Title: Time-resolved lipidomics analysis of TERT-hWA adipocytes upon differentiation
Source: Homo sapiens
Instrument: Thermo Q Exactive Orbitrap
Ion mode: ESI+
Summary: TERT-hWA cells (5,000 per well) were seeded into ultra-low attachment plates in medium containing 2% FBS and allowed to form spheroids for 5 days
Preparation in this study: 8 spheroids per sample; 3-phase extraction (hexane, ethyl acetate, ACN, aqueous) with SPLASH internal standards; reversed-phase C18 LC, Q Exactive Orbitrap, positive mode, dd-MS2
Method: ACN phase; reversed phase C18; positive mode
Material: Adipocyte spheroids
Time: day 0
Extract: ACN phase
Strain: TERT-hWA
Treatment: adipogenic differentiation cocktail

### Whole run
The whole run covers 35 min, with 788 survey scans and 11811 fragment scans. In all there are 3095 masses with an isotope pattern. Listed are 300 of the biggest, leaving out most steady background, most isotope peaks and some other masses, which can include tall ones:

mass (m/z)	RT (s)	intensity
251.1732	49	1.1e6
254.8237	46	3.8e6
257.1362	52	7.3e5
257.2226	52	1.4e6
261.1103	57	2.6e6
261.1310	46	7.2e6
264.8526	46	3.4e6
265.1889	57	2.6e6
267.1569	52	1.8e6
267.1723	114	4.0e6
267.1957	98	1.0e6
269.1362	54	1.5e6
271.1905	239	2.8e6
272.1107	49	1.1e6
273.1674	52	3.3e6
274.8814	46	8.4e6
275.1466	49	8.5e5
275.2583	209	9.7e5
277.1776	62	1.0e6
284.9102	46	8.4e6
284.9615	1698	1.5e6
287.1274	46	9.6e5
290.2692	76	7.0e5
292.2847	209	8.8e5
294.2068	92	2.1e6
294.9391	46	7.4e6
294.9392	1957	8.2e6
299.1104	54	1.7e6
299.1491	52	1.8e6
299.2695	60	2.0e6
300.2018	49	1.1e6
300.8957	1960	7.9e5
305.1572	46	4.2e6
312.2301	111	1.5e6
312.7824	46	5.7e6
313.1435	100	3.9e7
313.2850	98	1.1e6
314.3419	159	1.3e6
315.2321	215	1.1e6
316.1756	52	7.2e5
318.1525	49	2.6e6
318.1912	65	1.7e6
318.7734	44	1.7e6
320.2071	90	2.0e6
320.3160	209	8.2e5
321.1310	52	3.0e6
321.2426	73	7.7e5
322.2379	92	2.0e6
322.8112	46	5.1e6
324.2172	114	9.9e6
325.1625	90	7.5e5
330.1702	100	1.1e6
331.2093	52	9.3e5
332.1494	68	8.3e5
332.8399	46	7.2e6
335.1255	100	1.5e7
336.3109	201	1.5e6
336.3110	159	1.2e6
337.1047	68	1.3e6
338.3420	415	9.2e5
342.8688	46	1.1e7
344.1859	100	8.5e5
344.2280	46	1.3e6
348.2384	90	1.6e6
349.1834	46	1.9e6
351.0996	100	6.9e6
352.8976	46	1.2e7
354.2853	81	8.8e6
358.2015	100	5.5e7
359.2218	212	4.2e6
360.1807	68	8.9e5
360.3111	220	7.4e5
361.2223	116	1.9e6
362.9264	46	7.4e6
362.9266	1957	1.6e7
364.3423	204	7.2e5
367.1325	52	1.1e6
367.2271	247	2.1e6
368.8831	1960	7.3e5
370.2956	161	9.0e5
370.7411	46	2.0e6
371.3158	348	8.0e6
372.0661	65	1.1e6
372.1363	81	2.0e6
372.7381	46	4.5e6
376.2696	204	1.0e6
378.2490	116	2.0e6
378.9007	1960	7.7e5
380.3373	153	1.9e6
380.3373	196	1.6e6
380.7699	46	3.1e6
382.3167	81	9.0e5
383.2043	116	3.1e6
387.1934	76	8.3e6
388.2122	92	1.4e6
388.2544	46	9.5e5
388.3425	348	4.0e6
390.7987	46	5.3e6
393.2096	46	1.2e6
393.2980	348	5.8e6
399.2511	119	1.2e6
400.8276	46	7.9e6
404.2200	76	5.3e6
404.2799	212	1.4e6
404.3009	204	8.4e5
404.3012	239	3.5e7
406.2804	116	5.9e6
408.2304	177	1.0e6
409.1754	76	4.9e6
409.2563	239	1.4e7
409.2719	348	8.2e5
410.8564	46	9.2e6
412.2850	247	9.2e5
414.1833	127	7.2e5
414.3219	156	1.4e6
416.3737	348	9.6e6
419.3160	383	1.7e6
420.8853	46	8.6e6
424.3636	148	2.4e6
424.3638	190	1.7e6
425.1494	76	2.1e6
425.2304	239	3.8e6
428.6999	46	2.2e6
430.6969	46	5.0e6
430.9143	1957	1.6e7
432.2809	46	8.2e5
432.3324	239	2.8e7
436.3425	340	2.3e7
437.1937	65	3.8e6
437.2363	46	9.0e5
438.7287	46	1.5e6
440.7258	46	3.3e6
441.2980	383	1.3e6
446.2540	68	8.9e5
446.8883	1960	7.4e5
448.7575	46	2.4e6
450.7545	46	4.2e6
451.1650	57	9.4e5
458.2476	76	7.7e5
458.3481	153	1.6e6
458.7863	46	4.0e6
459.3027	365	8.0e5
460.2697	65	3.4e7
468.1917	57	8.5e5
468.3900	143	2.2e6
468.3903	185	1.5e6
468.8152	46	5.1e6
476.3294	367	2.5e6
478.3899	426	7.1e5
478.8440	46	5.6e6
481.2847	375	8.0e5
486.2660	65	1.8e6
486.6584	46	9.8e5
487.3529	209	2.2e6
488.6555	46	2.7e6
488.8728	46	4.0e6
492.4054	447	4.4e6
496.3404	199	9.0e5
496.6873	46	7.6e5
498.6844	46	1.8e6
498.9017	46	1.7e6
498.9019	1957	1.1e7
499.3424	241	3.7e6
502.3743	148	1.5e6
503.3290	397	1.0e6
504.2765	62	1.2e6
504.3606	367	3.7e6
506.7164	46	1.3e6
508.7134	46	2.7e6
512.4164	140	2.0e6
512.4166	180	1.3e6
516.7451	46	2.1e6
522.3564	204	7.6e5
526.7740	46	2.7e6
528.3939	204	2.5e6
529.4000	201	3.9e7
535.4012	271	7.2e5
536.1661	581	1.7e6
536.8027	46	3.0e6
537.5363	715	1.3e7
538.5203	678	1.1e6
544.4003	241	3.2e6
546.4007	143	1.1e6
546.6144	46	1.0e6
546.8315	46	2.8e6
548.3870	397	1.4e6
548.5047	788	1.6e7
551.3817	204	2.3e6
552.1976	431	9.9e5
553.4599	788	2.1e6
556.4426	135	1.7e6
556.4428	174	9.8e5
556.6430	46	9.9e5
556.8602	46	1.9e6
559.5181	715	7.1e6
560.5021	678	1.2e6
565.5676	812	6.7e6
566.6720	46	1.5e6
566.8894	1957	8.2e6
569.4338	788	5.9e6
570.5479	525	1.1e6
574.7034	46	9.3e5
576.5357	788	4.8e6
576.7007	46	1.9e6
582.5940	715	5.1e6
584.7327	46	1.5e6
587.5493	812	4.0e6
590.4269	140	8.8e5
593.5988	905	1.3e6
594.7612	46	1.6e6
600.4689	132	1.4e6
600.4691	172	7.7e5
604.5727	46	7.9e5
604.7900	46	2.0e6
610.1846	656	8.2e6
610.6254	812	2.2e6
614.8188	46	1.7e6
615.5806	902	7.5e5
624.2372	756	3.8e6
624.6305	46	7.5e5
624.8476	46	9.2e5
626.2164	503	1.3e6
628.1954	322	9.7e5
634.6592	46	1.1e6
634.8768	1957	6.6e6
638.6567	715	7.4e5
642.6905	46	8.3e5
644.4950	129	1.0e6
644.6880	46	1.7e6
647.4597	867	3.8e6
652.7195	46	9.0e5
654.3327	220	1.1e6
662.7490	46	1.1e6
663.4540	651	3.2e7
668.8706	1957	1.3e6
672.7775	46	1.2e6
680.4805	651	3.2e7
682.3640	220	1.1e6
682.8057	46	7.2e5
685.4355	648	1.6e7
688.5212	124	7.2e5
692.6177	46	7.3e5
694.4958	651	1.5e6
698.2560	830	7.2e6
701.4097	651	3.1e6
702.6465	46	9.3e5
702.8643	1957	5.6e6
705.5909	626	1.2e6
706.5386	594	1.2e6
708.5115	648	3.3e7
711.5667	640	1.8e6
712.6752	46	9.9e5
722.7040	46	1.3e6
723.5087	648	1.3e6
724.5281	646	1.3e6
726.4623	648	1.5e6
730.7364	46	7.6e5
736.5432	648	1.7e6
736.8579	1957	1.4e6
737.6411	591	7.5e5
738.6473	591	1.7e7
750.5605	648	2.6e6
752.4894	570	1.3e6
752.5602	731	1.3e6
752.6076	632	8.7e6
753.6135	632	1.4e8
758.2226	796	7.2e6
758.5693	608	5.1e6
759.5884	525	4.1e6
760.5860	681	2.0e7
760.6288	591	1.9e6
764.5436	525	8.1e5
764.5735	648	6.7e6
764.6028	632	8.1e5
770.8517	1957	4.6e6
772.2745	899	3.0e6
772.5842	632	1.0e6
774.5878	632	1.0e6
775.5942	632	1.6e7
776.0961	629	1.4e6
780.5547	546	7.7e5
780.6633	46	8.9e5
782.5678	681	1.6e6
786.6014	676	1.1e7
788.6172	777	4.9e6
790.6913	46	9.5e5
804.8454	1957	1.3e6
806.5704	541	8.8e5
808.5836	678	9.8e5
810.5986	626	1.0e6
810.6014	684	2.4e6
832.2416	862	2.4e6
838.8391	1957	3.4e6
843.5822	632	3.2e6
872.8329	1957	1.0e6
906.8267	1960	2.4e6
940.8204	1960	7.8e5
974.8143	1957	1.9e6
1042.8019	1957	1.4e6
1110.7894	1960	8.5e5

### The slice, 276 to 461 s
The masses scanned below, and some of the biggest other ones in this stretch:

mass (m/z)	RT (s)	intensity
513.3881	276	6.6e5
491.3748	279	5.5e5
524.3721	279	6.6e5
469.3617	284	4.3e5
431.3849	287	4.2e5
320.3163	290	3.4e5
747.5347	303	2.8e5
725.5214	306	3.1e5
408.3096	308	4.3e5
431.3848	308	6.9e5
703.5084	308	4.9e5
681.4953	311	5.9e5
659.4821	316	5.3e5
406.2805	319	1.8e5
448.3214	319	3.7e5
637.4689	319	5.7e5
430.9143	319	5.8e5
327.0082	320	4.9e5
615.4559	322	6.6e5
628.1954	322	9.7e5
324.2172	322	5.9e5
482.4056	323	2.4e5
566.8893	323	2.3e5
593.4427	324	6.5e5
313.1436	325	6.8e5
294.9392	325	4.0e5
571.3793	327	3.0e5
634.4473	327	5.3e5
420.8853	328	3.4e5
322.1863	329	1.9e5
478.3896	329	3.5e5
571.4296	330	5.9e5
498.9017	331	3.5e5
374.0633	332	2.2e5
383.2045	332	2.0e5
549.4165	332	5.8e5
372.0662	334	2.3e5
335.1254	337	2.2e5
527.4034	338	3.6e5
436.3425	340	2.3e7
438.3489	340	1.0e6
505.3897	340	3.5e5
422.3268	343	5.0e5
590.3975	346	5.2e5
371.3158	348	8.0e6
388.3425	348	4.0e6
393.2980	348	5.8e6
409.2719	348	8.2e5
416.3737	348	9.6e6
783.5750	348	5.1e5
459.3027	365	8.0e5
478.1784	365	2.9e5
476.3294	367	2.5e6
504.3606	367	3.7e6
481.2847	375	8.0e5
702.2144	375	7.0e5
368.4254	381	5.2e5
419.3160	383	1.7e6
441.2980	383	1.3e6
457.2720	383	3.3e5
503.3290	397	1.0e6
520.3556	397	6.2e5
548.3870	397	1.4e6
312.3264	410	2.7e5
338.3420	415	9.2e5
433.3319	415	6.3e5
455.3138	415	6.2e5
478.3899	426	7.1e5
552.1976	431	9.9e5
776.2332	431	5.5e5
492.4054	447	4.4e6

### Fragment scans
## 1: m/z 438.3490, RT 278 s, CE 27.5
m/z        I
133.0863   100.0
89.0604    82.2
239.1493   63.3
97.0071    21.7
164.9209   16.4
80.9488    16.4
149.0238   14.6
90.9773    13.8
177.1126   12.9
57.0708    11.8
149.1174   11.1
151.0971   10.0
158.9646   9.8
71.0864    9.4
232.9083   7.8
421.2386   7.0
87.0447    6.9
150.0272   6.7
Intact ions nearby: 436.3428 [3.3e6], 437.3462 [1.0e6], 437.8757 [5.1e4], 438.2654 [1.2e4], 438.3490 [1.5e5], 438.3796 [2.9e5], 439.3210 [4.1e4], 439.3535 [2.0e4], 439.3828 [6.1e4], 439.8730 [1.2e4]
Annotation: Tentative composition C26H46NO4+. The selected precursor is its M+2 isotope peak. Estimated probability 0.68. The spectrum may be mixed.

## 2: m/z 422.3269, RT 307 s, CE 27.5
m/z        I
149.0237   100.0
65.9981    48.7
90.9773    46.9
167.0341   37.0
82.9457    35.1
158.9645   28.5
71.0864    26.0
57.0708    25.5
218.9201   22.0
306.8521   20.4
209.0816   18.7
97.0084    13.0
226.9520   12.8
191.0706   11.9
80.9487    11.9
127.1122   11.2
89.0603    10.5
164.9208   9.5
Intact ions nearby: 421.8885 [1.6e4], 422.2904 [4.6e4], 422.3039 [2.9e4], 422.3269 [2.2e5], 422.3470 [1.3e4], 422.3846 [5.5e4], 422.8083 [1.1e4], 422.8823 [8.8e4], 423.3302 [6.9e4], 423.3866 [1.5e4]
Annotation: Ion formula C25H44NO4+; adduct and structure open. Estimated probability 0.96. Class: Benzene and substituted derivatives.
Peak assignments:
  57.0708: C4H9+
  71.0864: C5H11+
  127.1122: C8H15O+
  149.0237: C8H5O3+
  167.0341: C8H7O4+
  191.0706: C11H11O3+
  209.0816: C11H13O4+

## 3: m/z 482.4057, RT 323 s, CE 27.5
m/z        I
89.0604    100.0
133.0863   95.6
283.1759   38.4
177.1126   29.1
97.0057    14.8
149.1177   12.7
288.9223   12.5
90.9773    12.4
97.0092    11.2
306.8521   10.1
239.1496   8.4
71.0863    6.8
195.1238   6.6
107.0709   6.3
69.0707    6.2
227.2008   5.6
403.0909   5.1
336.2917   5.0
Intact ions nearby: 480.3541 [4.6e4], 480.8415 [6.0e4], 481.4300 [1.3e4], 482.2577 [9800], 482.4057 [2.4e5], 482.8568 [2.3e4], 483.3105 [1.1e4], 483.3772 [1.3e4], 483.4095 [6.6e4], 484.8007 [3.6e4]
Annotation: Ion C25H56NO7+, likely [M+NH4]+ of C25H52O7; structure open. Estimated probability 0.88. Class: Organooxygen compounds.
Peak assignments:
  69.0707: C5H9+
  71.0863: C5H11+
  107.0709: C4H11O3+
  149.1177: C7H17O3+
  195.1238: C8H19O5+
  227.2008: C14H27O2+
  239.1496: C10H23O6+
  283.1759: C12H27O7+ loss of C13H29N
Chance of each structure for C25H52O7 [M+NH4]+:
  CCCCCCCCCCCCCOCCOCCOCCOCCOCCOCCO, p=0.27
  CCCCCCCCCCCC(C)OCCOCCOCCOCCOCCOCCO (in silico), p=0.08
  other, p=0.65

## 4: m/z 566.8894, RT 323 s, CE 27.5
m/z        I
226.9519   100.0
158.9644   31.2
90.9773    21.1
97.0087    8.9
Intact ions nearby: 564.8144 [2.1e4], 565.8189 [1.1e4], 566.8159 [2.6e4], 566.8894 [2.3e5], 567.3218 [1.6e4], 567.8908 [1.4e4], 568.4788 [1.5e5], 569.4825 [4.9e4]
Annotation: Reads as salt cluster ion. Estimated probability 0.80.

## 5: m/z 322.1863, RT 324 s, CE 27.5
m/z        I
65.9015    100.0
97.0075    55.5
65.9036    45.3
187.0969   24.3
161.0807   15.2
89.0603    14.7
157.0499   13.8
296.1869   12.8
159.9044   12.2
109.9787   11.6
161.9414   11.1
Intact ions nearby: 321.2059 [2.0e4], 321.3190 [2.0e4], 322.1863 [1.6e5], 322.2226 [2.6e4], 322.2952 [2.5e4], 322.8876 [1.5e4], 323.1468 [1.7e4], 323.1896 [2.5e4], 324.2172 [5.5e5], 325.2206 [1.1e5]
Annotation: Fragments with one fitting formula: 89.0603 C4H9O2+. Formula: undetermined. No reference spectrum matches.

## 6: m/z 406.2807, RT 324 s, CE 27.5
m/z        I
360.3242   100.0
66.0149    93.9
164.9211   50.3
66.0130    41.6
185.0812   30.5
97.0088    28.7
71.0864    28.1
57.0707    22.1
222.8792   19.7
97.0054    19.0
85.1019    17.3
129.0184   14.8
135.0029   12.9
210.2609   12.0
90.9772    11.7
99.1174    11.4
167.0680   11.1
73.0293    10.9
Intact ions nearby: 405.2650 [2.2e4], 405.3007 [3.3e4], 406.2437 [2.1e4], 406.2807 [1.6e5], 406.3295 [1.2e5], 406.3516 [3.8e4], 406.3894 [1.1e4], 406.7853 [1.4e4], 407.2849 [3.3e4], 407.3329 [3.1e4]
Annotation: Tentative composition C20H40NO7+. The call may need more than this one scan. Much of the strong signal is not assigned to this ion. The spectrum may be mixed.

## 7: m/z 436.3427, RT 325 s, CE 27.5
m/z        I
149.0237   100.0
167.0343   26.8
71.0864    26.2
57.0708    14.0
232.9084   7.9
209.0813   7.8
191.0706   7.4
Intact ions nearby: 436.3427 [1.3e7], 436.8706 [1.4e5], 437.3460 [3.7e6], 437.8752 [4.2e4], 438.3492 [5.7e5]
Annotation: Ion C26H46NO4+, likely [M+NH4]+ of C26H42O4; structure open. Estimated probability 0.91. Class: Benzene and substituted derivatives.
Peak assignments:
  57.0708: C4H9+
  71.0864: C5H11+
  149.0237: C8H5O3+
  167.0343: C8H7O4+
  191.0706: C11H11O3+
  209.0813: C11H13O4+
Chance of each structure for C26H42O4 [M+NH4]+:
  Dinonyl phthalate, CCCCCCCCCOC(=O)c1ccccc1C(=O)OCCCCCCCCC, p=0.11
  Octyl decyl phthalate, CCCCCCCCCCOC(=O)c1ccccc1C(=O)OCCCCCCCC, p=0.05
  1-O-heptyl 2-O-undecyl benzene-1,2-dicarboxylate, CCCCCCCCCCCOC(=O)c1ccccc1C(=O)OCCCCCCC, p=0.04
  bis(2-ethylheptyl) benzene-1,2-dicarboxylate, CCCCCC(CC)COC(=O)c1ccccc1C(=O)OCC(CC)CCCCC, p=0.03
  other, p=0.77

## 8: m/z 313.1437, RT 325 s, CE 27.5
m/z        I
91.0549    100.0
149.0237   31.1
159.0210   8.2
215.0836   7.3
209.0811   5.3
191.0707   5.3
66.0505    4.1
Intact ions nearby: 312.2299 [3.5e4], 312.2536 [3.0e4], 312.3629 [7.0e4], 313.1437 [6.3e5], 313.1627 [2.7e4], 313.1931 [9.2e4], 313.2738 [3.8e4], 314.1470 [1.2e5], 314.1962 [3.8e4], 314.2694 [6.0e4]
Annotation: Likely Benzyl butyl phthalate, CCCCOC(=O)c1ccccc1C(=O)OCc1ccccc1 or a close isomer (C19H20O4, [M+H]+). Estimated probability 0.83. Class: Benzene and substituted derivatives.
Peak assignments:
  91.0549: C7H7+
  149.0237: C8H5O3+ loss of C11H16O
  191.0707: C11H11O3+ loss of C8H10O
  209.0811: C11H13O4+ loss of C8H8

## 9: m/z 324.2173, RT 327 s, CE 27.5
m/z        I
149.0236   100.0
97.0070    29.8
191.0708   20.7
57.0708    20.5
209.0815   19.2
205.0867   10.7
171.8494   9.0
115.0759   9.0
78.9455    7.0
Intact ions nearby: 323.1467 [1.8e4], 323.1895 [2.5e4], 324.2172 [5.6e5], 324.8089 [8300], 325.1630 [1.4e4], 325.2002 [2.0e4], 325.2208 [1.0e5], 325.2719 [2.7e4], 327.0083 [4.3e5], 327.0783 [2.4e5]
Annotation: Ion C18H30NO4+, likely [M+NH4]+ of C18H26O4; structure open. Estimated probability 0.72. Class: Benzene and substituted derivatives.
Peak assignments:
  57.0708: C4H9+
  115.0759: C6H11O2+
  149.0236: C8H5O3+
  209.0815: C11H13O4+ loss of C7H17N
Chance of each structure for C18H26O4 [M+NH4]+:
  2-O-heptyl 1-O-propyl benzene-1,2-dicarboxylate, CCCCCCCOC(=O)c1ccccc1C(=O)OCCC, p=0.16
  CCCOC(=O)c1ccccc1C(=O)OC(C(C)C)C(C)C, p=0.06
  4-O-heptyl 1-O-propyl benzene-1,4-dicarboxylate, CCCCCCCOC(=O)c1ccc(C(=O)OCCC)cc1, p=0.05
  3-O-heptyl 1-O-propyl benzene-1,3-dicarboxylate, CCCCCCCOC(=O)c1cccc(C(=O)OCCC)c1, p=0.03
  other, p=0.70

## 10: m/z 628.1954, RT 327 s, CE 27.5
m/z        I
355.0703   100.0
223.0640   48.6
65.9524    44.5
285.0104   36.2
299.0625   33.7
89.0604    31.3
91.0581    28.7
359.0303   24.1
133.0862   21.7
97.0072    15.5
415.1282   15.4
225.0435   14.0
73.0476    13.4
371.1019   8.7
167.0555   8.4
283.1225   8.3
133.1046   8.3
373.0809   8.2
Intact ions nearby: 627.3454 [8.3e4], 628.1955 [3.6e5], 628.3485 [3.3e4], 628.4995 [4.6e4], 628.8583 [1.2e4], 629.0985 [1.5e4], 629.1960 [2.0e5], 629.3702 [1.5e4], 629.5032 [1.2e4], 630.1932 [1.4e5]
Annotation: Reads as siloxane background ion. Estimated probability 0.95.

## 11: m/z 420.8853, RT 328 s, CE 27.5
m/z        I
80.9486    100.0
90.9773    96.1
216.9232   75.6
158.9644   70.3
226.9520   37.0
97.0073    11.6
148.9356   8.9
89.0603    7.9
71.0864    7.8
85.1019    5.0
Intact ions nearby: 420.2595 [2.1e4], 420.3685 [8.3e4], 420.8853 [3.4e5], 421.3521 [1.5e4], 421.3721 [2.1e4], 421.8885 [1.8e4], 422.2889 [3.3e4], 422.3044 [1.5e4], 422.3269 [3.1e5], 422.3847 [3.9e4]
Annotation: Reads as inorganic or metal-containing ion. Estimated probability 0.80.

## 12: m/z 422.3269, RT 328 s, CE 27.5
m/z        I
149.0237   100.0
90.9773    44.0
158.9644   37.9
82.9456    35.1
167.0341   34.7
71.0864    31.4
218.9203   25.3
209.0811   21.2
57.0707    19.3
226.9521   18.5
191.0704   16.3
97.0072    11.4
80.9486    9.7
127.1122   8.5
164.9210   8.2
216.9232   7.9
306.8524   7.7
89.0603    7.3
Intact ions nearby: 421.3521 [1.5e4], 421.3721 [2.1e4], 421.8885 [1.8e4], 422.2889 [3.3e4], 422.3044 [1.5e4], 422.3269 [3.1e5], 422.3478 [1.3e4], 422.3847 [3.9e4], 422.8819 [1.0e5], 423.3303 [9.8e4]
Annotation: Ion C25H44NO4+, likely [M+NH4]+ of C25H40O4; structure open. Estimated probability 0.71. Class: Benzene and substituted derivatives.
Peak assignments:
  57.0707: C4H9+
  71.0864: C5H11+
  127.1122: C8H15O+
  149.0237: C8H5O3+
  167.0341: C8H7O4+
  191.0704: C11H11O3+
  209.0811: C11H13O4+
Chance of each structure for C25H40O4 [M+NH4]+:
  3-O-nonyl 1-O-octyl benzene-1,3-dicarboxylate, CCCCCCCCCOC(=O)c1cccc(C(=O)OCCCCCCCC)c1, p=0.04
  1-O-propyl 3-O-tetradecyl benzene-1,3-dicarboxylate, CCCCCCCCCCCCCCOC(=O)c1cccc(C(=O)OCCC)c1, p=0.04
  1-O-propyl 4-O-tetradecyl benzene-1,4-dicarboxylate, CCCCCCCCCCCCCCOC(=O)c1ccc(C(=O)OCCC)cc1, p=0.04
  other, p=0.88

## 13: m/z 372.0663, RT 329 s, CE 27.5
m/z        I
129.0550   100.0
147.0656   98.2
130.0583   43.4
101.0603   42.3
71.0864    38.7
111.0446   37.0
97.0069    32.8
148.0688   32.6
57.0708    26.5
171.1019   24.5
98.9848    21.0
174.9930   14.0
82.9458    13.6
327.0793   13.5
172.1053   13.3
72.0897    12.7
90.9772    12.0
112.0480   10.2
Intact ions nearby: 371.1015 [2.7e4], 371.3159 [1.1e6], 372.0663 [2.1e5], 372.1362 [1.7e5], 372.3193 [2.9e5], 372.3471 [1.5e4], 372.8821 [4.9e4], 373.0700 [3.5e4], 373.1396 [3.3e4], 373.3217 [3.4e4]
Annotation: Fragments with one fitting formula: 171.1019 C9H15O3+, 147.0656 C6H11O4+, 129.0550 C6H9O3+, 111.0446 C6H7O2+, 101.0603 C5H9O2+. Formula: undetermined. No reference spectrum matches. The spectrum may be mixed.

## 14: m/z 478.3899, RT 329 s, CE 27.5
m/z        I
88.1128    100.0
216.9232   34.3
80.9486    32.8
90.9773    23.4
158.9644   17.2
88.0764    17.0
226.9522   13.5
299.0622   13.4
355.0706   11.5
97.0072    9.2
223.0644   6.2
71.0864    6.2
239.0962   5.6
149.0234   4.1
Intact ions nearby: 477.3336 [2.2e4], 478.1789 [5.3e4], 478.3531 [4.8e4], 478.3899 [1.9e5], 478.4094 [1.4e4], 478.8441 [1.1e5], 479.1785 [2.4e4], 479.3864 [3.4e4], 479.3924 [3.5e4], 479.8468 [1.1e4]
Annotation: Tentative composition C29H52NO4+. This scan alone may not settle the call. Much of the strong signal is not assigned to this ion. The spectrum may be mixed.

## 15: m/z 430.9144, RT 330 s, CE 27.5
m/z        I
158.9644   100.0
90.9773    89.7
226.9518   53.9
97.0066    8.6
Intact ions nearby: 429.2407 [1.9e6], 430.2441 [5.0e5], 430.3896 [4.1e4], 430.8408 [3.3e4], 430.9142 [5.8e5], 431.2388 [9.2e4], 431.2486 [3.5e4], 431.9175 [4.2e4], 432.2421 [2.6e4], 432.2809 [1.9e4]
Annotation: Reads as salt cluster ion. Estimated probability 0.84.

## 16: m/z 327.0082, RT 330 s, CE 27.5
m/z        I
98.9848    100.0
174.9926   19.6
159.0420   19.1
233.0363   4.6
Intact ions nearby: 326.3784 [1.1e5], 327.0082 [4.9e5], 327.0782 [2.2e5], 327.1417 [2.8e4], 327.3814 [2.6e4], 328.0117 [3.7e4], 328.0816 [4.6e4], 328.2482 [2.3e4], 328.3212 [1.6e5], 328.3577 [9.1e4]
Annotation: Tentative composition C9H19Cl3O4P+.

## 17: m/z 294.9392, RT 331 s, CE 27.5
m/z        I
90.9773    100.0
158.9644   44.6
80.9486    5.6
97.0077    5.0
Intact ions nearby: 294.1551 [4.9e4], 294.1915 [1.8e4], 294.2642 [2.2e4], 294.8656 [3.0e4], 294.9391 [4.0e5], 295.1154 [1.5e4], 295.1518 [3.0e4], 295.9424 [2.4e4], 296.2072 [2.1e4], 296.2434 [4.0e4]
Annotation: Reads as salt cluster ion. Estimated probability 0.80.

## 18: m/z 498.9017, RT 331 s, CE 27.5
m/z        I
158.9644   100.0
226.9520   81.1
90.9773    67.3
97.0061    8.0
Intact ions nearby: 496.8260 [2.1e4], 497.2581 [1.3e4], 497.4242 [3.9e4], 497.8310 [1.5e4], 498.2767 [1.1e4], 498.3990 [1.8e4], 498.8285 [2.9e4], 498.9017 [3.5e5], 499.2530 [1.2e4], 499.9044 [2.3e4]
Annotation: Reads as salt cluster ion. Estimated probability 0.96.

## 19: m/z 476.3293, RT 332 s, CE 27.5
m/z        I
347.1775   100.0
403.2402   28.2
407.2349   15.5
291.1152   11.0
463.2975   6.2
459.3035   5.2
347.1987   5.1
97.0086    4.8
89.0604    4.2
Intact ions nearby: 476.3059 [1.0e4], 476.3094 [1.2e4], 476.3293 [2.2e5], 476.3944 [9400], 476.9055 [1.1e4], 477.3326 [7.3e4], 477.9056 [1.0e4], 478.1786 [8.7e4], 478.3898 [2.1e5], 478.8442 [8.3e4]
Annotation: [M+NH4]+ of C28H43O3P; best candidate, uncertain: bis(2,4-ditert-butylphenyl) hydrogen phosphite, CC(C)(C)c1ccc(OP(O)Oc2ccc(C(C)(C)C)cc2C(C)(C)C)c(C(C)(C)C)c1. Estimated probability 0.55. Class: Benzene and substituted derivatives.
Peak assignments:
  291.1152: C16H20O3P+ loss of C12H27N
  347.1775: C20H28O3P+ loss of C8H19N
  403.2402: C24H36O3P+ loss of C4H11N
  459.3035: C28H44O3P+ loss of NH3
Chance of each structure for C28H43O3P [M+NH4]+:
  bis(2,4-ditert-butylphenyl) hydrogen phosphite, CC(C)(C)c1ccc(OP(O)Oc2ccc(C(C)(C)C)cc2C(C)(C)C)c(C(C)(C)C)c1, p=0.55
  other, p=0.45

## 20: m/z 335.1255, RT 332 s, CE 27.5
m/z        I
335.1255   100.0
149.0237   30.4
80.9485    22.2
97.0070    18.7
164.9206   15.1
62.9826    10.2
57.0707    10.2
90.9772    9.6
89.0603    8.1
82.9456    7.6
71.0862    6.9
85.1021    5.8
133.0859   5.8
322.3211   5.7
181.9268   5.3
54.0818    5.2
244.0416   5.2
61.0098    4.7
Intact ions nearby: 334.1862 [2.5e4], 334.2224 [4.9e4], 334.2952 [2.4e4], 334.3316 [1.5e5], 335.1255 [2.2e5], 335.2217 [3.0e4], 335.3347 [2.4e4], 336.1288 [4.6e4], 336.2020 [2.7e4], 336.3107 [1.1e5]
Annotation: Ion formula C19H20NaO4+; adduct and structure open. Another ion of the same compound would help confirm this.

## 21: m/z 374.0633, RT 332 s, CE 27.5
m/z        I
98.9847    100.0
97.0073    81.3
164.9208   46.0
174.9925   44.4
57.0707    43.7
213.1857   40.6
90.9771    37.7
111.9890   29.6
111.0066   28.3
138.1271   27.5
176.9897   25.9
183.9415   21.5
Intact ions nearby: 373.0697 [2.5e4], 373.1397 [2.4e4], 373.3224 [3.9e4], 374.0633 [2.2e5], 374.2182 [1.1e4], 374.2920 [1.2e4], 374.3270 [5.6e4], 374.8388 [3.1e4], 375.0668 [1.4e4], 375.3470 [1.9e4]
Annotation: Reads as inorganic or metal-containing ion. This scan alone may not settle the call. Estimated probability 0.78.

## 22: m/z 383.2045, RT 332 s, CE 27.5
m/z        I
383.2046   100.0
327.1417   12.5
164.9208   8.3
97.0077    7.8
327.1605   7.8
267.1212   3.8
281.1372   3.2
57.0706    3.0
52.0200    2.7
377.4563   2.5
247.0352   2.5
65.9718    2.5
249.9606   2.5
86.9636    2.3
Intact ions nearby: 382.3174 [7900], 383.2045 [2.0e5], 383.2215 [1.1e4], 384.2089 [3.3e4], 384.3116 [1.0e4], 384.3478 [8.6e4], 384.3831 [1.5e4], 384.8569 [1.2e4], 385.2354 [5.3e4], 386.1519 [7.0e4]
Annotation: Likely Tributyl citrate, CCCCOC(=O)CC(O)(CC(=O)OCCCC)C(=O)OCCCC or a close isomer (C18H32O7, [M+Na]+).

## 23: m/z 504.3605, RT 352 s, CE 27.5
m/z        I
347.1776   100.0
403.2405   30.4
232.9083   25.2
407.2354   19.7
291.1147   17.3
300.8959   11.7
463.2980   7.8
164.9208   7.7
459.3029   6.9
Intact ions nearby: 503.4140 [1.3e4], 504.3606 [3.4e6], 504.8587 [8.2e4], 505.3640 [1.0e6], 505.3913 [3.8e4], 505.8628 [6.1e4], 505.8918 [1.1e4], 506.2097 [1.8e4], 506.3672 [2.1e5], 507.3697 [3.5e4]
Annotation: Candidate ion formulas, none certain: C30H51NO3P+ 0.27. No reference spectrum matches.

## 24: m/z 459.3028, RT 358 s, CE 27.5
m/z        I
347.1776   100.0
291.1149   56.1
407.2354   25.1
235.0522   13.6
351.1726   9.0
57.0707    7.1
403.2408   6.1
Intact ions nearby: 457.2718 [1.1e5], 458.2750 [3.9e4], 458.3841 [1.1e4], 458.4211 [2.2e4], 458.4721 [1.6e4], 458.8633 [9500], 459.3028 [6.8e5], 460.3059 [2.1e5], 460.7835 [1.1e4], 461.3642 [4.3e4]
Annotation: This mass peaks at the same time as that of scan 19, and together they fit one molecule, C28H43O3P, as [M+NH4]+ there and [M+H]+ here. [M+H]+ of C28H43O3P; best candidate, uncertain: bis(2,4-ditert-butylphenyl) hydrogen phosphite, CC(C)(C)c1ccc(OP(O)Oc2ccc(C(C)(C)C)cc2C(C)(C)C)c(C(C)(C)C)c1. Estimated probability 0.60. Class: Benzene and substituted derivatives.
Peak assignments:
  57.0707: C4H9+
  235.0522: C12H12O3P+
  291.1149: C16H20O3P+ loss of C12H24
  347.1776: C20H28O3P+ loss of C8H16
  403.2408: C24H36O3P+ loss of C4H8
Chance of each structure for C28H43O3P [M+H]+:
  bis(2,4-ditert-butylphenyl) hydrogen phosphite, CC(C)(C)c1ccc(OP(O)Oc2ccc(C(C)(C)C)cc2C(C)(C)C)c(C(C)(C)C)c1, p=0.60
  other, p=0.40

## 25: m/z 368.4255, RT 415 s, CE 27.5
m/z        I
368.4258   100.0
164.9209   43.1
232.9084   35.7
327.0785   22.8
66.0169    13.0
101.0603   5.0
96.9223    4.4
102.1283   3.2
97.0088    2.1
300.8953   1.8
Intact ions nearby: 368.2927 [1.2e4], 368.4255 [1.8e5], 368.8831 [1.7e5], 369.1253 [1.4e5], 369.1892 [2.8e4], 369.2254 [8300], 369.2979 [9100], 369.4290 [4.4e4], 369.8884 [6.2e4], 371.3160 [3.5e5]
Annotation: Tentative composition C25H54N+. Much of the strong signal is not assigned to this ion. The spectrum may be mixed.

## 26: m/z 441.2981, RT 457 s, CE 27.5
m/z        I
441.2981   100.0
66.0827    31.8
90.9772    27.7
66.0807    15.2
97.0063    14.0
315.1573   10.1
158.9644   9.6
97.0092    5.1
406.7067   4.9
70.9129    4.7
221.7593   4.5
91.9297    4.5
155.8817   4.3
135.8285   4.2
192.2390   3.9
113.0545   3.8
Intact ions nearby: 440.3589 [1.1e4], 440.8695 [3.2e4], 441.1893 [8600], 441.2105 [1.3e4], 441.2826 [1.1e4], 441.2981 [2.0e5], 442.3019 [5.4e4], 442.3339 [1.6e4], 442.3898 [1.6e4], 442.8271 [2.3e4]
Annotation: Ion formula C26H42NaO4+; adduct and structure open. This scan alone may not settle the call.

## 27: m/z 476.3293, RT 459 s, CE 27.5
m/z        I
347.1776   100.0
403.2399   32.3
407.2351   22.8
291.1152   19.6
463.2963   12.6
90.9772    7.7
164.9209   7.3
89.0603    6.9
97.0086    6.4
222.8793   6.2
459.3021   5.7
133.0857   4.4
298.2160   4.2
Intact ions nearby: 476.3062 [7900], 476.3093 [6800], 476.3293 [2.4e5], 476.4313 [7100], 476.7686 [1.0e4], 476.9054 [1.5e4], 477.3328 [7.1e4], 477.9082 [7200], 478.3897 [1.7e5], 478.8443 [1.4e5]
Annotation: [M+NH4]+ of C28H43O3P; best candidate, uncertain: bis(2,4-ditert-butylphenyl) hydrogen phosphite, CC(C)(C)c1ccc(OP(O)Oc2ccc(C(C)(C)C)cc2C(C)(C)C)c(C(C)(C)C)c1. Estimated probability 0.55. Class: Benzene and substituted derivatives.
Peak assignments:
  291.1152: C16H20O3P+ loss of C12H27N
  347.1776: C20H28O3P+ loss of C8H19N
  403.2399: C24H36O3P+ loss of C4H11N
Chance of each structure for C28H43O3P [M+NH4]+:
  bis(2,4-ditert-butylphenyl) hydrogen phosphite, CC(C)(C)c1ccc(OP(O)Oc2ccc(C(C)(C)C)cc2C(C)(C)C)c(C(C)(C)C)c1, p=0.55
  other, p=0.45

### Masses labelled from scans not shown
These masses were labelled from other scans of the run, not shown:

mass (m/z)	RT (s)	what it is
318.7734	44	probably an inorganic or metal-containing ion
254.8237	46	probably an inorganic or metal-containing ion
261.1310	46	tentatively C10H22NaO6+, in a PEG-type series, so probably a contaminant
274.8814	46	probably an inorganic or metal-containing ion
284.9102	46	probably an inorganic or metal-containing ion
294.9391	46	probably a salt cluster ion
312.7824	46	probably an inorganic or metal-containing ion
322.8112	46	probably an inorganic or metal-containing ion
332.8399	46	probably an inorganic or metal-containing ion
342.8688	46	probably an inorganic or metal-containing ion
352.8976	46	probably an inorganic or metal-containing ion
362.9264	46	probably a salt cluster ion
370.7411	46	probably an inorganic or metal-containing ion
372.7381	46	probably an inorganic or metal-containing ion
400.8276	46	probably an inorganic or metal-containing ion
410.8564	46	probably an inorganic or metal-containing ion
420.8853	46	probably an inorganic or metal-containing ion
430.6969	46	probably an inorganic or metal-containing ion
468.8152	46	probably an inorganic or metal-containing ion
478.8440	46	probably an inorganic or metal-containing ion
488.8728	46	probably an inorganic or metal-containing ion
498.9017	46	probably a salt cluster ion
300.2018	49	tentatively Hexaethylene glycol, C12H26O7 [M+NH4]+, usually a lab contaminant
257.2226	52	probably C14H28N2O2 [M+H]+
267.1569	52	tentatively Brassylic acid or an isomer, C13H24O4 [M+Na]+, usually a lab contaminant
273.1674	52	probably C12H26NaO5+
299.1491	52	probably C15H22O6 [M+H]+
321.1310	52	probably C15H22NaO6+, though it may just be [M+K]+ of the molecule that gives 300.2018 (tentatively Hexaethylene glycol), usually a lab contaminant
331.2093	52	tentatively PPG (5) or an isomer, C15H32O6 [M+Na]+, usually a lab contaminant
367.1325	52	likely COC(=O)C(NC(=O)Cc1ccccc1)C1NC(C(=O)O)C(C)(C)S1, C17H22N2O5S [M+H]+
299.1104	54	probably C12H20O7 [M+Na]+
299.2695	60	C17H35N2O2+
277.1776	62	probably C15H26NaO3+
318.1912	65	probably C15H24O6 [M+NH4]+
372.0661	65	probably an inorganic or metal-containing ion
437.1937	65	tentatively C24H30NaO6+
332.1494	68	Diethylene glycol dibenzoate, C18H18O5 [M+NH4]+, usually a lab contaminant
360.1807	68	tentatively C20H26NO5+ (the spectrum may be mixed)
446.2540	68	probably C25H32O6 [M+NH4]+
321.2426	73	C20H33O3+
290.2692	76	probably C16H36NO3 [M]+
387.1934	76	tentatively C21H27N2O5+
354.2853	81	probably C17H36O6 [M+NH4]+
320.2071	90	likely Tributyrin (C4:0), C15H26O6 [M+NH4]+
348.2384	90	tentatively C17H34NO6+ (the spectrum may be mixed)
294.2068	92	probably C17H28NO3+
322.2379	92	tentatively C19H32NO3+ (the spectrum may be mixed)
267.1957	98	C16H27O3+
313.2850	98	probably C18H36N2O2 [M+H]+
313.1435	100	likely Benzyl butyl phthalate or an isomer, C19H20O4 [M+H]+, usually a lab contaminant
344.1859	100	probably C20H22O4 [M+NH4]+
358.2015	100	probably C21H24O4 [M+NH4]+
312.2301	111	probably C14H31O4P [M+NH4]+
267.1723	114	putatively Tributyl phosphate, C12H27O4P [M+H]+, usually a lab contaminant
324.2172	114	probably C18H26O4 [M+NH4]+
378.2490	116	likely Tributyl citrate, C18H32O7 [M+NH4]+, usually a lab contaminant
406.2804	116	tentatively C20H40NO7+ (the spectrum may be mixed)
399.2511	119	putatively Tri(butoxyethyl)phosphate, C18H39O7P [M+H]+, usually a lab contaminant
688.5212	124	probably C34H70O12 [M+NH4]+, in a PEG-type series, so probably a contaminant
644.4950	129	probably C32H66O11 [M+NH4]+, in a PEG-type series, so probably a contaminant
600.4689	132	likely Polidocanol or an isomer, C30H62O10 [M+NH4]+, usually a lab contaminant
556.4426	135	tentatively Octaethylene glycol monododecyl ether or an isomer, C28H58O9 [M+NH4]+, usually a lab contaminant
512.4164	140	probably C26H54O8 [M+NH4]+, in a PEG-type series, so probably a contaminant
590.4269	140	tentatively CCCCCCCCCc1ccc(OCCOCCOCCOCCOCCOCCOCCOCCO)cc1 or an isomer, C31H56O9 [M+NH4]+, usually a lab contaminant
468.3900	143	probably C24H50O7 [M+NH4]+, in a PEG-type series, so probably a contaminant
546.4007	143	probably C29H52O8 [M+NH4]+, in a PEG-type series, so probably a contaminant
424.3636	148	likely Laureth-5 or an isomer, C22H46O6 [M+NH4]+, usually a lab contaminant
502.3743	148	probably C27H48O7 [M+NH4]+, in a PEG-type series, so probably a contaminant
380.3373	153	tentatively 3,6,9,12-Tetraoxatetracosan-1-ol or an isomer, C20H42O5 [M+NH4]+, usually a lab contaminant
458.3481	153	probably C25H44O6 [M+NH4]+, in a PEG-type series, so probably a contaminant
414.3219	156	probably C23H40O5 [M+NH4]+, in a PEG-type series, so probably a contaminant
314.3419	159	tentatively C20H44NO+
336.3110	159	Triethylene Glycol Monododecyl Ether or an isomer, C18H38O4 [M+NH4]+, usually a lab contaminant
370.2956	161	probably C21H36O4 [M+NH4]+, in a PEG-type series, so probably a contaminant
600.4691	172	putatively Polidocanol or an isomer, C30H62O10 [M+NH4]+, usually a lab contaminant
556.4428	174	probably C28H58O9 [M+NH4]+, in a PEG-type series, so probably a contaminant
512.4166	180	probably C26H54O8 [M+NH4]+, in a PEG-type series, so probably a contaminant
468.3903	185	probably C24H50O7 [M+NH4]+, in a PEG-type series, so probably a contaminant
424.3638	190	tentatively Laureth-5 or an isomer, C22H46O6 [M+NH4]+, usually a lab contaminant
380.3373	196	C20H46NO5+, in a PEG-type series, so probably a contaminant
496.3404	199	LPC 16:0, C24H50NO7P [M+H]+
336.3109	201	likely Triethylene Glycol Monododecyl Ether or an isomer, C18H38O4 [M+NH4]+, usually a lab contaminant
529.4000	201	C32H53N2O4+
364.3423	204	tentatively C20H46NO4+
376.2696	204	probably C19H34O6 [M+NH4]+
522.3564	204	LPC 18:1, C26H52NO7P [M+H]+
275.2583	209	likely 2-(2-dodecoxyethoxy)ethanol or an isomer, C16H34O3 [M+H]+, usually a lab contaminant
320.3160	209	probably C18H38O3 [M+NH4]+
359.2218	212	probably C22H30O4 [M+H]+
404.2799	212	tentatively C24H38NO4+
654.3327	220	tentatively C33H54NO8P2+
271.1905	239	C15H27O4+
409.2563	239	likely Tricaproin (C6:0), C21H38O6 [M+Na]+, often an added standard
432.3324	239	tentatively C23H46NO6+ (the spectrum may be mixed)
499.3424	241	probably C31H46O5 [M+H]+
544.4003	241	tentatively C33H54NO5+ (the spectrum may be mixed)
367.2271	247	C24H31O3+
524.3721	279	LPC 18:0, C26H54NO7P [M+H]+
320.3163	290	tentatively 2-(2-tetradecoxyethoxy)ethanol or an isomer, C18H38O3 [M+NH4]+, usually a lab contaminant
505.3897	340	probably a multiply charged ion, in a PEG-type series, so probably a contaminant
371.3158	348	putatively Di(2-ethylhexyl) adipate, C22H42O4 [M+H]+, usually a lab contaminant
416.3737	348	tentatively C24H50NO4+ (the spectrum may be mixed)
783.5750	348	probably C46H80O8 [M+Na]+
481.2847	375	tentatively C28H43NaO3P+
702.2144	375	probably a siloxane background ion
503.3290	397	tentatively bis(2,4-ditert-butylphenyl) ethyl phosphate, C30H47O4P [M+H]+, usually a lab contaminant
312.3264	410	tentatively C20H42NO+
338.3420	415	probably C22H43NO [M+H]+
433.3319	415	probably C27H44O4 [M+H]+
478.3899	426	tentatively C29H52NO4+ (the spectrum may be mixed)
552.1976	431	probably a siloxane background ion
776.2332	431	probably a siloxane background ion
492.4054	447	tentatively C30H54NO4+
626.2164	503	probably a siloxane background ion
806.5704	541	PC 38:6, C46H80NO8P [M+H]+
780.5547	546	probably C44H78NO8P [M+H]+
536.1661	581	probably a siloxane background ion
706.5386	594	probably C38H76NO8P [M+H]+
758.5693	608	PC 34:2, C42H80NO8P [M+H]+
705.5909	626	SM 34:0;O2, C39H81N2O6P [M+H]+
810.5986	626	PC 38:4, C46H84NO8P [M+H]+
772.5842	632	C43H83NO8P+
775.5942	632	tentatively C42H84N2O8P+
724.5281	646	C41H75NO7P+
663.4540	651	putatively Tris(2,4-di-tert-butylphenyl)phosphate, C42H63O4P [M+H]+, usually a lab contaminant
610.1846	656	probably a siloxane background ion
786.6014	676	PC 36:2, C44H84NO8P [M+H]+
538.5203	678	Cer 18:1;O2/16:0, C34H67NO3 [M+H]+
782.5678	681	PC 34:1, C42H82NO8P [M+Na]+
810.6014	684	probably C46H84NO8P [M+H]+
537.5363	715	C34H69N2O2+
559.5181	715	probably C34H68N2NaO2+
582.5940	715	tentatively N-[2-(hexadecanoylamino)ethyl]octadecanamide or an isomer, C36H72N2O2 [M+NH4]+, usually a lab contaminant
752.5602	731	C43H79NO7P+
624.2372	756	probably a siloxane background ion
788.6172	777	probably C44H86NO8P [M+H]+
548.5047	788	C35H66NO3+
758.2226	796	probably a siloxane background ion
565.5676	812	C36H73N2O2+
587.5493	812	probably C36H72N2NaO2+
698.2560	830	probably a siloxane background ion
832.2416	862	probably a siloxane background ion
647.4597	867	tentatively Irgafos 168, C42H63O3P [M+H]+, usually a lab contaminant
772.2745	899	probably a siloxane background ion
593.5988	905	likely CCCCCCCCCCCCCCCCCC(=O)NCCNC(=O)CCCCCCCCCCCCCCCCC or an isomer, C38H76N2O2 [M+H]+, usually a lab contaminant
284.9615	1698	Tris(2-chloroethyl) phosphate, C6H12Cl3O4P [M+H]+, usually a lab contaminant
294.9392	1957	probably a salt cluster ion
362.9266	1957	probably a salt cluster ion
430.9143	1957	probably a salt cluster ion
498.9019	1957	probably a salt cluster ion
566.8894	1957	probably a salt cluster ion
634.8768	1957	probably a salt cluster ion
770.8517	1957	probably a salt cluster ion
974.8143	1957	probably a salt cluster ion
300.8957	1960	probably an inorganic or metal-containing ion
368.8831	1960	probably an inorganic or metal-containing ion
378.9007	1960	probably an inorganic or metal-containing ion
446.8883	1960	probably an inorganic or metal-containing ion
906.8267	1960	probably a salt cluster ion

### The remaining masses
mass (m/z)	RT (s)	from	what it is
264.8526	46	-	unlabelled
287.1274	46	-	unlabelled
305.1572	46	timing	probably [M+Na]+ of the molecule that gives 300.2018 (tentatively Hexaethylene glycol), usually a lab contaminant
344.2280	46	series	likely an ethoxylated polymer, one of a series 44.026 Da apart in neutral mass
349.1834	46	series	likely an ethoxylated polymer, one of a series 44.026 Da apart in neutral mass
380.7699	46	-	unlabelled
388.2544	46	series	likely an ethoxylated polymer, one of a series 44.026 Da apart in neutral mass
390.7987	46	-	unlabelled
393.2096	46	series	likely an ethoxylated polymer, one of a series 44.026 Da apart in neutral mass
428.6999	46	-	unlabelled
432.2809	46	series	likely an ethoxylated polymer, one of a series 44.026 Da apart in neutral mass
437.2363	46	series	likely an ethoxylated polymer, one of a series 44.026 Da apart in neutral mass
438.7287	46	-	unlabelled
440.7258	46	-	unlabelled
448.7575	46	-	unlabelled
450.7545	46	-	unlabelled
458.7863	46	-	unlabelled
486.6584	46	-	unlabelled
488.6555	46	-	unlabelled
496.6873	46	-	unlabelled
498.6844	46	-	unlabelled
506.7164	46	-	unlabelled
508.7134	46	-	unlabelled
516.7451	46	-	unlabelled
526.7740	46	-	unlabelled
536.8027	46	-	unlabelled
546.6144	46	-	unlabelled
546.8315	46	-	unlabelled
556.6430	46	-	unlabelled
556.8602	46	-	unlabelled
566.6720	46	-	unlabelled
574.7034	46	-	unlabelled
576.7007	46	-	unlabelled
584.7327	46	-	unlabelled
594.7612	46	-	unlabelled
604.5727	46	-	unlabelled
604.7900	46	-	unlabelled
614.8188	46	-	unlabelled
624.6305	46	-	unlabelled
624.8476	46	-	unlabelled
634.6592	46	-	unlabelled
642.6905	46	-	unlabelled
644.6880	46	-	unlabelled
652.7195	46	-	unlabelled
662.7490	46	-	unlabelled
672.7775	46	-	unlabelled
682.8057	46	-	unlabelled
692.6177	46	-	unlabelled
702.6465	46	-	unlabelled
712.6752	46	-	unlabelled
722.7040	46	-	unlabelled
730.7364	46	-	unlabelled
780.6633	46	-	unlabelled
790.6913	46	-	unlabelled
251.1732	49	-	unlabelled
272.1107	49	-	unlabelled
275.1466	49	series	likely an ethoxylated polymer, one of a series 44.026 Da apart in neutral mass
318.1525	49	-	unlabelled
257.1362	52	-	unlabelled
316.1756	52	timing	probably [M+NH4]+ of the molecule that gives 299.1491 (C15H22O6)
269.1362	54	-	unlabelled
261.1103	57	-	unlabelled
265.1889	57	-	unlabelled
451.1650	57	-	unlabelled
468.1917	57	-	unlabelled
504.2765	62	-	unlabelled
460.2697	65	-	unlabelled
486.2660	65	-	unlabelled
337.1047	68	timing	probably [M+Na]+ of the molecule that gives 332.1494 (Diethylene glycol dibenzoate), usually a lab contaminant
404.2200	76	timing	probably [M+NH4]+ of the molecule that gives 387.1934 (tentatively C21H26N2O5)
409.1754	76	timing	probably [M+Na]+ of the molecule that gives 387.1934 (tentatively C21H26N2O5)
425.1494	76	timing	probably [M+K]+ of the molecule that gives 387.1934 (tentatively C21H26N2O5)
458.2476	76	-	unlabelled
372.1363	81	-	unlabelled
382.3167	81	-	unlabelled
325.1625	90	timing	probably [M+Na]+ of the molecule that gives 320.2071 (likely Tributyrin (C4:0))
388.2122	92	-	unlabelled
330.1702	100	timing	probably [M+NH4]+ of the molecule that gives 313.1435 (likely Benzyl butyl phthalate or an isomer), usually a lab contaminant
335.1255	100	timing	probably [M+Na]+ of the molecule that gives 313.1435 (likely Benzyl butyl phthalate or an isomer), usually a lab contaminant
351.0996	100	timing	probably [M+K]+ of the molecule that gives 313.1435 (likely Benzyl butyl phthalate or an isomer), usually a lab contaminant
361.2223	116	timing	probably [M+H]+ of the molecule that gives 378.2490 (likely Tributyl citrate), usually a lab contaminant
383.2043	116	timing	probably [M+Na]+ of the molecule that gives 378.2490 (likely Tributyl citrate), usually a lab contaminant
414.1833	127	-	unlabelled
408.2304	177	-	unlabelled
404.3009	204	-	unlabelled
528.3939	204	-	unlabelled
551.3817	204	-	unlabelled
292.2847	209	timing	probably [M+NH4]+ of the molecule that gives 275.2583 (likely 2-(2-dodecoxyethoxy)ethanol or an isomer), usually a lab contaminant
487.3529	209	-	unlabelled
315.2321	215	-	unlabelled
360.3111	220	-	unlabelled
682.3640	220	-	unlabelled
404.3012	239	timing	probably [M+NH4]+ of the molecule that gives 409.2563 (likely Tricaproin (C6:0)), often an added standard
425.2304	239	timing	probably [M+K]+ of the molecule that gives 409.2563 (likely Tricaproin (C6:0)), often an added standard
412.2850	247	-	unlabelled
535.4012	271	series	likely an ethoxylated polymer, one of a series 44.026 Da apart in neutral mass
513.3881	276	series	likely an ethoxylated polymer, one of a series 44.026 Da apart in neutral mass
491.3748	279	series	likely an ethoxylated polymer, one of a series 44.026 Da apart in neutral mass
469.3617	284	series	likely an ethoxylated polymer, one of a series 44.026 Da apart in neutral mass
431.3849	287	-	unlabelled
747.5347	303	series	likely an ethoxylated polymer, one of a series 44.026 Da apart in neutral mass
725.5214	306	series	likely an ethoxylated polymer, one of a series 44.026 Da apart in neutral mass
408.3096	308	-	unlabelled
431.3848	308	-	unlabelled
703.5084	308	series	likely an ethoxylated polymer, one of a series 44.026 Da apart in neutral mass
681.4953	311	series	likely an ethoxylated polymer, one of a series 44.026 Da apart in neutral mass
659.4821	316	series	likely an ethoxylated polymer, one of a series 44.026 Da apart in neutral mass
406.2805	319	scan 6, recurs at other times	tentatively C20H40NO7+ (the spectrum may be mixed) (perhaps background, or a peak's tail)
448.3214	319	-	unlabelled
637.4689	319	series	likely an ethoxylated polymer, one of a series 44.026 Da apart in neutral mass
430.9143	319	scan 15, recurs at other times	probably a salt cluster ion (perhaps background, or a peak's tail)
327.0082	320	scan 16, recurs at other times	tentatively C9H19Cl3O4P+ (perhaps background, or a peak's tail)
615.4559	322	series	likely an ethoxylated polymer, one of a series 44.026 Da apart in neutral mass
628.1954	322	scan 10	probably a siloxane background ion
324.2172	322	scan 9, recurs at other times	probably C18H26O4 [M+NH4]+ (perhaps background, or a peak's tail)
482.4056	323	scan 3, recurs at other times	probably C25H52O7 [M+NH4]+ (perhaps background, or a peak's tail)
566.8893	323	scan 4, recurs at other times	probably a salt cluster ion (perhaps background, or a peak's tail)
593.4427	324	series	likely an ethoxylated polymer, one of a series 44.026 Da apart in neutral mass
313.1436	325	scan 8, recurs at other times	likely Benzyl butyl phthalate or an isomer, C19H20O4 [M+H]+, usually a lab contaminant (perhaps background, or a peak's tail)
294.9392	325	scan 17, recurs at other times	probably a salt cluster ion (perhaps background, or a peak's tail)
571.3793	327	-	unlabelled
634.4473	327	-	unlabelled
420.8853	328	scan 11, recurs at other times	probably an inorganic or metal-containing ion (perhaps background, or a peak's tail)
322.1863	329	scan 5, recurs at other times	unlabelled (perhaps background, or a peak's tail)
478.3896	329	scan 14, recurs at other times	tentatively C29H52NO4+ (the spectrum may be mixed) (perhaps background, or a peak's tail)
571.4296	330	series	likely an ethoxylated polymer, one of a series 44.026 Da apart in neutral mass
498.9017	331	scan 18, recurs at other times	probably a salt cluster ion (perhaps background, or a peak's tail)
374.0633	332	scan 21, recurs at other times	probably an inorganic or metal-containing ion (perhaps background, or a peak's tail)
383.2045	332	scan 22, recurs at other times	likely Tributyl citrate or an isomer, C18H32O7 [M+Na]+, usually a lab contaminant (perhaps background, or a peak's tail)
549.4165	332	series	likely an ethoxylated polymer, one of a series 44.026 Da apart in neutral mass
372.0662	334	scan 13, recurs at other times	unlabelled (perhaps background, or a peak's tail)
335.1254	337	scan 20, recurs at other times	probably C19H20NaO4+ (perhaps background, or a peak's tail)
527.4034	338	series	likely an ethoxylated polymer, one of a series 44.026 Da apart in neutral mass
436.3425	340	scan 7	probably C26H42O4 [M+NH4]+
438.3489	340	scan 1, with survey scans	probably an isotope peak of 436.3425
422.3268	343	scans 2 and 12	probably C25H40O4 [M+NH4]+
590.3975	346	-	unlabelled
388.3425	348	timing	probably [M+NH4]+ of the molecule that gives 371.3158 (putatively Di(2-ethylhexyl) adipate), usually a lab contaminant
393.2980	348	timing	probably [M+Na]+ of the molecule that gives 371.3158 (putatively Di(2-ethylhexyl) adipate), usually a lab contaminant
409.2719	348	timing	probably [M+K]+ of the molecule that gives 371.3158 (putatively Di(2-ethylhexyl) adipate), usually a lab contaminant
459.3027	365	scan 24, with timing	probably [M+H]+ of the molecule that gives 476.3294 (C28H43O3P), usually a lab contaminant
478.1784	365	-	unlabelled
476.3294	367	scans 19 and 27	tentatively bis(2,4-ditert-butylphenyl) hydrogen phosphite, C28H43O3P [M+NH4]+, usually a lab contaminant
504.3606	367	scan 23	unlabelled
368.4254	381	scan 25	tentatively C25H54N+ (the spectrum may be mixed)
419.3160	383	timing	probably [M+H]+ of the molecule that gives 441.2980 (C26H42O4)
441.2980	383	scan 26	probably C26H42NaO4+, which with 419.3160 and 457.2720 fits [M+Na]+ of C26H42O4
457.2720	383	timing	probably [M+K]+ of the molecule that gives 441.2980 (C26H42O4)
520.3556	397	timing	probably [M+NH4]+ of the molecule that gives 503.3290 (tentatively bis(2,4-ditert-butylphenyl) ethyl phosphate), usually a lab contaminant
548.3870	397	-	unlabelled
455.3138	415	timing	probably [M+Na]+ of the molecule that gives 433.3319 (C27H44O4)
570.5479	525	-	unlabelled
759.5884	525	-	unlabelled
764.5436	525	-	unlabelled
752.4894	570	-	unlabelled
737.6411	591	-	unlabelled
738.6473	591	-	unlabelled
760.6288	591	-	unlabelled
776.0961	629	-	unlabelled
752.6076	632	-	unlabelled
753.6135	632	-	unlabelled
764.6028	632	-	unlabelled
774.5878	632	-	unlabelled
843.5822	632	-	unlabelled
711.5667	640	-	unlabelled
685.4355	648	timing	probably [M+Na]+ of the molecule that gives 663.4540 (putatively Tris(2,4-di-tert-butylphenyl)phosphate), usually a lab contaminant
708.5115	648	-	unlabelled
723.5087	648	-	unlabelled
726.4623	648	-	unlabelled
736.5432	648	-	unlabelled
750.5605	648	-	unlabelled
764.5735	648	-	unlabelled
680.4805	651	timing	probably [M+NH4]+ of the molecule that gives 663.4540 (putatively Tris(2,4-di-tert-butylphenyl)phosphate), usually a lab contaminant
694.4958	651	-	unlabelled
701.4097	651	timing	probably [M+K]+ of the molecule that gives 663.4540 (putatively Tris(2,4-di-tert-butylphenyl)phosphate), usually a lab contaminant
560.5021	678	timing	probably [M+Na]+ of the molecule that gives 538.5203 (Cer 18:1;O2/16:0)
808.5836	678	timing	probably [M+Na]+ of the molecule that gives 786.6014 (PC 36:2)
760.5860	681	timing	probably [M+H]+ of the molecule that gives 782.5678 (PC 34:1)
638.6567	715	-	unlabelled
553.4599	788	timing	probably [M+Na]+ of the molecule that gives 548.5047 (C35H62O3)
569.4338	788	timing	probably [M+K]+ of the molecule that gives 548.5047 (C35H62O3)
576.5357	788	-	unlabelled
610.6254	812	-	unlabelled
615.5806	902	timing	probably [M+Na]+ of the molecule that gives 593.5988 (C38H76N2O2), usually a lab contaminant
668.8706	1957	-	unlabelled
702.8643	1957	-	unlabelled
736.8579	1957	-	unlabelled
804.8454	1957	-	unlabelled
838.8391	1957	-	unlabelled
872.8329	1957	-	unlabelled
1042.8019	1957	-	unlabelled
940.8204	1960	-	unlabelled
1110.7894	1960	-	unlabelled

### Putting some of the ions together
- At 49 s, 2 masses probably come from one molecule, tentatively Hexaethylene glycol (C12H26O7), usually a lab contaminant: 300.2018 [M+NH4]+ and 305.1572 [M+Na]+.
- At 52 s, 2 masses probably come from one molecule, C15H22O6: 299.1491 [M+H]+ and 316.1756 [M+NH4]+.
- At 68 s, 2 masses probably come from one molecule, Diethylene glycol dibenzoate (C18H18O5), usually a lab contaminant: 332.1494 [M+NH4]+ and 337.1047 [M+Na]+.
- At 76 s, 4 masses probably come from one molecule, C21H26N2O5: 387.1934 [M+H]+, 409.1754 [M+Na]+, 404.2200 [M+NH4]+ and 425.1494 [M+K]+.
- At 90 s, 2 masses probably come from one molecule, likely Tributyrin (C4:0) (C15H26O6): 320.2071 [M+NH4]+ and 325.1625 [M+Na]+.
- At 100 s, 4 masses probably come from one molecule, likely Benzyl butyl phthalate or an isomer (C19H20O4), usually a lab contaminant: 313.1435 [M+H]+, 335.1255 [M+Na]+, 330.1702 [M+NH4]+ and 351.0996 [M+K]+.
- At 116 s, 3 masses probably come from one molecule, likely Tributyl citrate (C18H32O7), usually a lab contaminant: 378.2490 [M+NH4]+, 361.2223 [M+H]+ and 383.2043 [M+Na]+.
- At 209 s, 2 masses probably come from one molecule, likely 2-(2-dodecoxyethoxy)ethanol or an isomer (C16H34O3), usually a lab contaminant: 275.2583 [M+H]+ and 292.2847 [M+NH4]+.
- At 239 s, 3 masses probably come from one molecule, likely Tricaproin (C6:0) (C21H38O6), often an added standard: 409.2563 [M+Na]+, 404.3012 [M+NH4]+ and 425.2304 [M+K]+.
- At 348 s, 4 masses probably come from one molecule, putatively Di(2-ethylhexyl) adipate (C22H42O4), usually a lab contaminant: 371.3158 [M+H]+, 393.2980 [M+Na]+, 388.3425 [M+NH4]+ and 409.2719 [M+K]+.
- At 367 s, 2 masses probably come from one molecule, tentatively bis(2,4-ditert-butylphenyl) hydrogen phosphite (C28H43O3P), usually a lab contaminant: 476.3294 [M+NH4]+ and 459.3027 [M+H]+.
- At 383 s, 3 masses probably come from one molecule, C26H42O4: 441.2980 [M+Na]+, 419.3160 [M+H]+ and 457.2720 [M+K]+.
- At 397 s, 2 masses probably come from one molecule, tentatively bis(2,4-ditert-butylphenyl) ethyl phosphate (C30H47O4P), usually a lab contaminant: 503.3290 [M+H]+ and 520.3556 [M+NH4]+.
- At 415 s, 2 masses probably come from one molecule, C27H44O4: 433.3319 [M+H]+ and 455.3138 [M+Na]+.
- At 651 s, 4 masses probably come from one molecule, putatively Tris(2,4-di-tert-butylphenyl)phosphate (C42H63O4P), usually a lab contaminant: 663.4540 [M+H]+, 685.4355 [M+Na]+, 680.4805 [M+NH4]+ and 701.4097 [M+K]+.
- At 676 s, 2 masses probably come from one molecule, PC 36:2 (C44H84NO8P): 786.6014 [M+H]+ and 808.5836 [M+Na]+.
- At 678 s, 2 masses probably come from one molecule, Cer 18:1;O2/16:0 (C34H67NO3): 538.5203 [M+H]+ and 560.5021 [M+Na]+.
- At 681 s, 2 masses probably come from one molecule, PC 34:1 (C42H82NO8P): 782.5678 [M+Na]+ and 760.5860 [M+H]+.
- At 788 s, 3 masses probably come from one molecule, C35H62O3: 548.5047 [M+NH4]+, 553.4599 [M+Na]+ and 569.4338 [M+K]+.
- At 905 s, 2 masses probably come from one molecule, likely CCCCCCCCCCCCCCCCCC(=O)NCCNC(=O)CCCCCCCCCCCCCCCCC or an isomer (C38H76N2O2), usually a lab contaminant: 593.5988 [M+H]+ and 615.5806 [M+Na]+.